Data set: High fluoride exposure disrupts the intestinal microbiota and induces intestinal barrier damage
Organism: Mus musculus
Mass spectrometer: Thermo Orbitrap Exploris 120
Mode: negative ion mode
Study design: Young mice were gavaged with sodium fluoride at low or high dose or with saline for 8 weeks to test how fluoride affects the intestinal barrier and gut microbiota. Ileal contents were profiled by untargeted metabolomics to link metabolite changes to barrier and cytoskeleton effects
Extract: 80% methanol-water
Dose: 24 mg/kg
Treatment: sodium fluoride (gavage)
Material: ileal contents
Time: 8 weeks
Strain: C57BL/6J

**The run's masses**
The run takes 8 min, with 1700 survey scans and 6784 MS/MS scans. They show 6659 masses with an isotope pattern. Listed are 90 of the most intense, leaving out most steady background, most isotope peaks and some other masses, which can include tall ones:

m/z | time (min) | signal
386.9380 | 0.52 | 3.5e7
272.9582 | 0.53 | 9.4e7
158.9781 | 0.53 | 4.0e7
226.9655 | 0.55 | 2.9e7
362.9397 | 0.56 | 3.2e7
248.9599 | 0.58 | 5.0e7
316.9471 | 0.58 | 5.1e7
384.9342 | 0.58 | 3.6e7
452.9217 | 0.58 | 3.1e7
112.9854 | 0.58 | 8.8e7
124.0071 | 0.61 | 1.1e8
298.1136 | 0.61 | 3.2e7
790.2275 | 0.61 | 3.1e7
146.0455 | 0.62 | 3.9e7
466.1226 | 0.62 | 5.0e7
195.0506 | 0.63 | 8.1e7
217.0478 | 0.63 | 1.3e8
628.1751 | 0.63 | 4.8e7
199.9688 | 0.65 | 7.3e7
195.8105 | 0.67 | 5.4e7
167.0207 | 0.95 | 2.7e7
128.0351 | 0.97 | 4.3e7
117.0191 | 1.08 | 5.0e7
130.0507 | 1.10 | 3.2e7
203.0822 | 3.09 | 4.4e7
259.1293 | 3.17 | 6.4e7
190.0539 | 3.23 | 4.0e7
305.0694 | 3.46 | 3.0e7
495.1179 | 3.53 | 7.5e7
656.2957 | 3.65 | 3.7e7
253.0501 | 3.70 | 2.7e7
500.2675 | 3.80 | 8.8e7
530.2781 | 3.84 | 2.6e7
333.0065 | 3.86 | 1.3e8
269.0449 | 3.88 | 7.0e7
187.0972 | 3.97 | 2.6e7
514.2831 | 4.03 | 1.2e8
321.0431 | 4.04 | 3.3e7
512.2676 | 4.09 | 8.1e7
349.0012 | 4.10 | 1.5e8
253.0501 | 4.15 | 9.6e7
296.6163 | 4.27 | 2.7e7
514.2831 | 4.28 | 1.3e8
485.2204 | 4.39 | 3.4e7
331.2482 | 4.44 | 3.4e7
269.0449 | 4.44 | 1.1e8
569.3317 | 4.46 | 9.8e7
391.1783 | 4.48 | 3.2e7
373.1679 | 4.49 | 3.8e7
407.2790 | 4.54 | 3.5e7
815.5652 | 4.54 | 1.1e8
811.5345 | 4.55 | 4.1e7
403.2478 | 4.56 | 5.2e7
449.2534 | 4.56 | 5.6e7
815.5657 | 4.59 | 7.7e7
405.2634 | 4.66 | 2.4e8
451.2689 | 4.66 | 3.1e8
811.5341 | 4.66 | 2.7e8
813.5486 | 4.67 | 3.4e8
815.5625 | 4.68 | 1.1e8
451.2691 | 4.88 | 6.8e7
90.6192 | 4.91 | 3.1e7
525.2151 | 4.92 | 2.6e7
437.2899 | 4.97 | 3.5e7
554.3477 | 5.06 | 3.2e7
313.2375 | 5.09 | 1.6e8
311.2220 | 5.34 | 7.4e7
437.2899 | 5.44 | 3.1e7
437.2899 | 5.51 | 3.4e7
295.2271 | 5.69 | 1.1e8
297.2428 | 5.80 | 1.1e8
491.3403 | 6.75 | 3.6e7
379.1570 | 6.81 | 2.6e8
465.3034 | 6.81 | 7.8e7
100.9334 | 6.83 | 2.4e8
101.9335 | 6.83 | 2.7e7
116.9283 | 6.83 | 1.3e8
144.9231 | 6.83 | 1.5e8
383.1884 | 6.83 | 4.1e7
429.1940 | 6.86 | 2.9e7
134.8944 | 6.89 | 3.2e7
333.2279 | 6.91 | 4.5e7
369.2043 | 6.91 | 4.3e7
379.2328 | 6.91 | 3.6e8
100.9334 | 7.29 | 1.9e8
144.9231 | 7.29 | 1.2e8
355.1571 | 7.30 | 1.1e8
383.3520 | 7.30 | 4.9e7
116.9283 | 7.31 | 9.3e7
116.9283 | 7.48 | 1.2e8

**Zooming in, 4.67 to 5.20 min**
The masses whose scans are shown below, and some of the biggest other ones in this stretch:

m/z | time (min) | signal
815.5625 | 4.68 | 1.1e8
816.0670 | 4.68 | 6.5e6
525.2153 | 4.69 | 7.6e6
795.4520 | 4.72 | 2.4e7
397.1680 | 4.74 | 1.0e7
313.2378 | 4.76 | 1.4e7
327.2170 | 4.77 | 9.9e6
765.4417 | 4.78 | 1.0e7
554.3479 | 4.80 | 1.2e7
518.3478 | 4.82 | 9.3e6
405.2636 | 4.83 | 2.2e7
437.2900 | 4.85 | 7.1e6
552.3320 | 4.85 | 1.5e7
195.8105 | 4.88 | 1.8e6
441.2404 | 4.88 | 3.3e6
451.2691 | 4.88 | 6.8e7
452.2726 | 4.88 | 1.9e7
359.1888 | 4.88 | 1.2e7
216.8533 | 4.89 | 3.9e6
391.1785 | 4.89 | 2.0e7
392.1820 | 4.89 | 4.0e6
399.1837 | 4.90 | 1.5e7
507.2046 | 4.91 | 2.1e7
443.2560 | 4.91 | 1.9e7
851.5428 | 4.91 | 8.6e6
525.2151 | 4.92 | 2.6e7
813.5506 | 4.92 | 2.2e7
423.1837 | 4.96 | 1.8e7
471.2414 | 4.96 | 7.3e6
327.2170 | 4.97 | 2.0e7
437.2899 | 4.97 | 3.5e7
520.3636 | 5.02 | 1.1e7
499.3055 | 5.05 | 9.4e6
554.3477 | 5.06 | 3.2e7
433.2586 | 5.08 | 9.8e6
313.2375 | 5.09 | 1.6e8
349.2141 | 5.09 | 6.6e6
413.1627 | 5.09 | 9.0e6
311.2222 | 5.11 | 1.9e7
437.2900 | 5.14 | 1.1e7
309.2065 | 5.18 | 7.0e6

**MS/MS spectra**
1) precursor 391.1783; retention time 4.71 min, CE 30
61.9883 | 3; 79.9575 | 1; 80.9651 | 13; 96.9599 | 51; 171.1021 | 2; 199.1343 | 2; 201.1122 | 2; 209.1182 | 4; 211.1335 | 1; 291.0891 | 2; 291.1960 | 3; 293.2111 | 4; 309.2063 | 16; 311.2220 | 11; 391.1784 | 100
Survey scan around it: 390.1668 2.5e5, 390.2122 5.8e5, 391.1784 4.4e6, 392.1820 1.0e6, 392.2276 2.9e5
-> Composition C18H31O7S-; not identified further. Estimated probability 0.97.
Assigned peaks: 80.9651 HO3S-; 96.9599 HO4S-; 171.1021 C9H15O3-; 209.1182 C12H17O3-; 291.1960 C18H27O3-; 293.2111 C18H29O3-; 309.2063 C18H29O4-; 311.2220 C18H31O4-; 391.1784 C18H31O7S- precursor

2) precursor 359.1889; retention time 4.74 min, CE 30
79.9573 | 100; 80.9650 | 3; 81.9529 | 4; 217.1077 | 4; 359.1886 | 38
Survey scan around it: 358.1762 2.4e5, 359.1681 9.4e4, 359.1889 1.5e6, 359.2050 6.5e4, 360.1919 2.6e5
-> Ion formula probably C18H31O5S-. Estimated probability 0.54.
Assigned peaks: 217.1077 C10H17O5-; 359.1886 C18H31O5S- precursor
Chance of each structure for C18H32O5S [M-H]-: 12-sulfooctadeca-9,12-dienoic acid, CCCCCC=C(CC=CCCCCCCCC(=O)O)S(=O)(=O)O: 0.41; something else: 0.59

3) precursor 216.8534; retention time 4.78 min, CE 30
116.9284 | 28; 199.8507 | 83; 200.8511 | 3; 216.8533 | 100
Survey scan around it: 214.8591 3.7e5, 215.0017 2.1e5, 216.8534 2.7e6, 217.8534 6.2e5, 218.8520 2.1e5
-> Likely inorganic or metal-containing ion. Estimated probability 0.80.

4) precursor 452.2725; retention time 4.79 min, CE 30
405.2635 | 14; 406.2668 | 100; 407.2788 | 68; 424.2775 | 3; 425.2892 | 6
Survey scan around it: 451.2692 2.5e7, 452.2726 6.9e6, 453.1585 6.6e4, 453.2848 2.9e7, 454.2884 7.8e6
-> Composition C25H39O7-; not identified further. What was isolated is the M+1 isotope of that ion.

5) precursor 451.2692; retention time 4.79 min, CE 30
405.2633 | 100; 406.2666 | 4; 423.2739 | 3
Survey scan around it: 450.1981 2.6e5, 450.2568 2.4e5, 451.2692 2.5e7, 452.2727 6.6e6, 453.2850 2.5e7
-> Composition C25H39O7-; not identified further. Estimated probability 1.00.
Assigned peaks: 405.2633 C24H37O5-

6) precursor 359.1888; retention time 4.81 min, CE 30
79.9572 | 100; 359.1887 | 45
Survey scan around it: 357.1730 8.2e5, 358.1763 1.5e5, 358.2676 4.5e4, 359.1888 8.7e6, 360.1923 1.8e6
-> Ion formula probably C18H31O5S-. Estimated probability 0.67.
Chance of each structure for C18H32O5S [M-H]-: 12-sulfooctadeca-9,12-dienoic acid, CCCCCC=C(CC=CCCCCCCCC(=O)O)S(=O)(=O)O: 0.18; 2-sulfooctadeca-9,12-dienoic acid, CCCCCC=CCC=CCCCCCCC(C(=O)O)S(=O)(=O)O: 0.05; something else: 0.77

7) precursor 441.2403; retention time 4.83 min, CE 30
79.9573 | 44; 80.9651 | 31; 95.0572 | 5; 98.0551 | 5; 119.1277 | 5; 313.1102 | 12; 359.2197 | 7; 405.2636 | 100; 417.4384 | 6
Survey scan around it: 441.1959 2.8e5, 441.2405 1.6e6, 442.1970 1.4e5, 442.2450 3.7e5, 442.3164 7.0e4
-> C24H38ClO5-; most likely C24H38O5 as [M+Cl]-. No structure assigned. A better scan would help confirm this. Estimated probability 0.77.
Assigned peaks: 405.2636 C24H37O5-

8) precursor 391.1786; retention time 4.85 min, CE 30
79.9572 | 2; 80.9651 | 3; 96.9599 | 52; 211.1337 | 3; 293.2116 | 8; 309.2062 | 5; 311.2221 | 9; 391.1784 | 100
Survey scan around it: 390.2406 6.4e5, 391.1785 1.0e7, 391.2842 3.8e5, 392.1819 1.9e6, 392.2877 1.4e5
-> C18H31O7S-; most likely C18H32O7S as [M-H]-. No structure assigned. Estimated probability 0.95.
Assigned peaks: 80.9651 HO3S-; 96.9599 HO4S-; 211.1337 C12H19O3-; 293.2116 C18H29O3-; 309.2062 C18H29O4-; 311.2221 C18H31O4-; 391.1784 C18H31O7S- precursor

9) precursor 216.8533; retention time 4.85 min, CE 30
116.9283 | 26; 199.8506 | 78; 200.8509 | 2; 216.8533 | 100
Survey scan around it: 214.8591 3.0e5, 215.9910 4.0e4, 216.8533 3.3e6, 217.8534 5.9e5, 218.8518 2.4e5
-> Likely inorganic or metal-containing ion. Estimated probability 0.80.

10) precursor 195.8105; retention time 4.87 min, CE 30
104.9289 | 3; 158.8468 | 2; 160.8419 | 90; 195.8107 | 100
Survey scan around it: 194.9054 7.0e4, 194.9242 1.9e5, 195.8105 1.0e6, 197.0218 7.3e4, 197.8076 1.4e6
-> Likely inorganic or metal-containing ion. A better scan would help confirm this. Estimated probability 0.78.

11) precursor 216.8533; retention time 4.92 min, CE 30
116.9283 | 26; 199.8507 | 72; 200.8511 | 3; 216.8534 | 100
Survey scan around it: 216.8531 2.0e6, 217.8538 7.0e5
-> Likely inorganic or metal-containing ion. Estimated probability 0.80.

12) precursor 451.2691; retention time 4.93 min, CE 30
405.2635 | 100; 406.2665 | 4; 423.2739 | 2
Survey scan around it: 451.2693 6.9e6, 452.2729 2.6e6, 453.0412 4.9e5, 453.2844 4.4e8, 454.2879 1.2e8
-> Comes out with scan 7, and together they fit one molecule, C24H38O5, as [M+Cl]- there and [M+HCOO]- here. So this ion is probably C25H39O7-.
Assigned peaks: 405.2635 C24H37O5-

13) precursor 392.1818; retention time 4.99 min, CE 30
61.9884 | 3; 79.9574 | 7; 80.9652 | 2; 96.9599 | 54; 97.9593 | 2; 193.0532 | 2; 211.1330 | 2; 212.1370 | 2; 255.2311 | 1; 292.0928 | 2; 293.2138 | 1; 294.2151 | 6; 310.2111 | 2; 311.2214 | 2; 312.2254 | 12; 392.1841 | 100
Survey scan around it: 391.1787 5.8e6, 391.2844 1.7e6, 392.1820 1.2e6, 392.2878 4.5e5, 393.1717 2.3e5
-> C18H31O7S-; most likely C18H32O7S as [M-H]-. No structure assigned. What was isolated is the M+1 isotope of that ion. Estimated probability 0.90.

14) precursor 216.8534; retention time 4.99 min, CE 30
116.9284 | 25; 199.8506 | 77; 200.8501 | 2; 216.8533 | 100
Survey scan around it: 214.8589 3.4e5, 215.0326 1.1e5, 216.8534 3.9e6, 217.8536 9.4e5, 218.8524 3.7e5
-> Likely inorganic or metal-containing ion. Estimated probability 0.80.

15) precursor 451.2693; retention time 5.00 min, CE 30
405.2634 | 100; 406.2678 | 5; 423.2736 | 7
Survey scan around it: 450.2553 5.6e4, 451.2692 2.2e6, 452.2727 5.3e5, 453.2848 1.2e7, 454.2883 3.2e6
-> Elutes with scan 7, and together they fit one molecule, C24H38O5, as [M+Cl]- there and [M+HCOO]- here. The ion is then C25H39O7-.
Assigned peaks: 405.2634 C24H37O5-; 423.2736 C24H39O6-

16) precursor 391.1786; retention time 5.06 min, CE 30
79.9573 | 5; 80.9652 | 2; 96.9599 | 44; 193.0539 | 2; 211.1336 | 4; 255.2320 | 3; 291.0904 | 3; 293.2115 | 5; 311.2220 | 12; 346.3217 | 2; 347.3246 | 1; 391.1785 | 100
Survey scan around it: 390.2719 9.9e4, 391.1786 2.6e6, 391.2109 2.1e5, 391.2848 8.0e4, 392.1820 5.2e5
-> C18H31O7S-; most likely C18H32O7S as [M-H]-. No structure assigned. Estimated probability 0.93.
Assigned peaks: 80.9652 HO3S-; 96.9599 HO4S-; 193.0539 C7H13O4S-; 211.1336 C12H19O3-; 255.2320 C16H31O2-; 291.0904 C12H19O6S-; 293.2115 C18H29O3-; 311.2220 C18H31O4-; 391.1785 C18H31O7S- precursor

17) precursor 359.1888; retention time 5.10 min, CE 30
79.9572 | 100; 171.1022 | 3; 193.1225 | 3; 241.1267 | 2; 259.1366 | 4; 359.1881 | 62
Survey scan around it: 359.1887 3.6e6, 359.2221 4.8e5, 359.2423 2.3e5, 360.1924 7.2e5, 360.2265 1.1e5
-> C18H31O5S-; most likely C18H32O5S as [M-H]-. No structure assigned. Estimated probability 0.87. Likely class: Fatty Acyls.
Assigned peaks: 259.1366 C13H23O3S-; 359.1881 C18H31O5S- precursor
Chance of each structure for C18H32O5S [M-H]-: 12-sulfooctadeca-9,12-dienoic acid, CCCCCC=C(CC=CCCCCCCCC(=O)O)S(=O)(=O)O: 0.17; CCCCCC=CC=CC(CCCCCCCC(=O)O)S(=O)(=O)O (in silico): 0.09; 2-sulfooctadeca-9,12-dienoic acid, CCCCCC=CCC=CCCCCCCC(C(=O)O)S(=O)(=O)O: 0.03; CCCCCC=CC(C=CCCCCCCCC(=O)O)S(=O)(=O)O (in silico): 0.03; something else: 0.68

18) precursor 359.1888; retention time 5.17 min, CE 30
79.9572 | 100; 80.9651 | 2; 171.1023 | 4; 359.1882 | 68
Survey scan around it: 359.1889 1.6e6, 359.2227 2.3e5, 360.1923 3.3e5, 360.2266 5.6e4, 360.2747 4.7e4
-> C18H31O5S-; most likely C18H32O5S as [M-H]-. No structure assigned. Estimated probability 0.87. Likely class: Fatty Acyls.
Assigned peaks: 171.1023 C9H15O3-; 359.1882 C18H31O5S- precursor
Chance of each structure for C18H32O5S [M-H]-: 12-sulfooctadeca-9,12-dienoic acid, CCCCCC=C(CC=CCCCCCCCC(=O)O)S(=O)(=O)O: 0.17; CCCCCC=CC=CC(CCCCCCCC(=O)O)S(=O)(=O)O (in silico): 0.09; 2-sulfooctadeca-9,12-dienoic acid, CCCCCC=CCC=CCCCCCCC(C(=O)O)S(=O)(=O)O: 0.03; CCCCCC=CC(C=CCCCCCCCC(=O)O)S(=O)(=O)O (in silico): 0.03; something else: 0.68

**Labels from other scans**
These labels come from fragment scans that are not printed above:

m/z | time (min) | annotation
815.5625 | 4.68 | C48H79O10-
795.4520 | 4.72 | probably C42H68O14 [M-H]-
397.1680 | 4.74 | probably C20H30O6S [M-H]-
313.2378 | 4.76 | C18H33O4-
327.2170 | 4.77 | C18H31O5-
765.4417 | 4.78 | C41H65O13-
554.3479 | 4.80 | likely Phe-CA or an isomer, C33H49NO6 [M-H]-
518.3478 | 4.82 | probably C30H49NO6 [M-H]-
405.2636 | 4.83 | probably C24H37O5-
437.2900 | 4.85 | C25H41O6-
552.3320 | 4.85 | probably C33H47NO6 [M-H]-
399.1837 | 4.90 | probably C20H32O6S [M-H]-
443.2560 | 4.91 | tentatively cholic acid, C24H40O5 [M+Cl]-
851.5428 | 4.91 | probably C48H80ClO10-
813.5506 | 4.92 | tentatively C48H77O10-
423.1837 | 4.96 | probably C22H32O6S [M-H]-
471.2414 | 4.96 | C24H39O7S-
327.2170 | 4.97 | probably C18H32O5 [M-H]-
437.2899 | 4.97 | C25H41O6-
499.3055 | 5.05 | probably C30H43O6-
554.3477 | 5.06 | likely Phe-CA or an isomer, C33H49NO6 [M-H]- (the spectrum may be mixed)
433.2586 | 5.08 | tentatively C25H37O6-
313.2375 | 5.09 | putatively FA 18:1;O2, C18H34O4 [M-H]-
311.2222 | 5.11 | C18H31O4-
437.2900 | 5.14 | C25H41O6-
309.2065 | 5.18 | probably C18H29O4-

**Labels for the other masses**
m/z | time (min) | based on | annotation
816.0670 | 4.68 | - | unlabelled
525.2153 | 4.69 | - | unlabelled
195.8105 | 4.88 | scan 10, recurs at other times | probably an inorganic or metal-containing ion (perhaps background, or a peak's tail)
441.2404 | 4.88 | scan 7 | probably C24H38O5 [M+Cl]-
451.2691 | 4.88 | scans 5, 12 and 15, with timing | probably [M+HCOO]- of the molecule that gives 441.2404 (C24H38O5)
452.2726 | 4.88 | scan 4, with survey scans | probably an isotope peak of 451.2691
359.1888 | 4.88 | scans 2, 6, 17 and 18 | probably C18H32O5S [M-H]-
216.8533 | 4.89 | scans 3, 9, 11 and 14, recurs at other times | probably an inorganic or metal-containing ion (perhaps background, or a peak's tail)
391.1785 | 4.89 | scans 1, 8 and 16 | probably C18H32O7S [M-H]-
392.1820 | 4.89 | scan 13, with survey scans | probably an isotope peak of 391.1785
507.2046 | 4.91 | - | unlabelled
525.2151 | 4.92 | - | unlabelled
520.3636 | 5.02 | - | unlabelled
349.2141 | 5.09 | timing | probably [M+Cl]- of the molecule that gives 313.2375 (putatively FA 18:1;O2)
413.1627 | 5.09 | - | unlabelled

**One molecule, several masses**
- At 4.88 min, 2 masses probably come from one molecule, C24H38O5: 441.2404 [M+Cl]- and 451.2691 [M+HCOO]-.
- At 5.09 min, 2 masses probably come from one molecule, putatively FA 18:1;O2 (C18H34O4): 313.2375 [M-H]- and 349.2141 [M+Cl]-.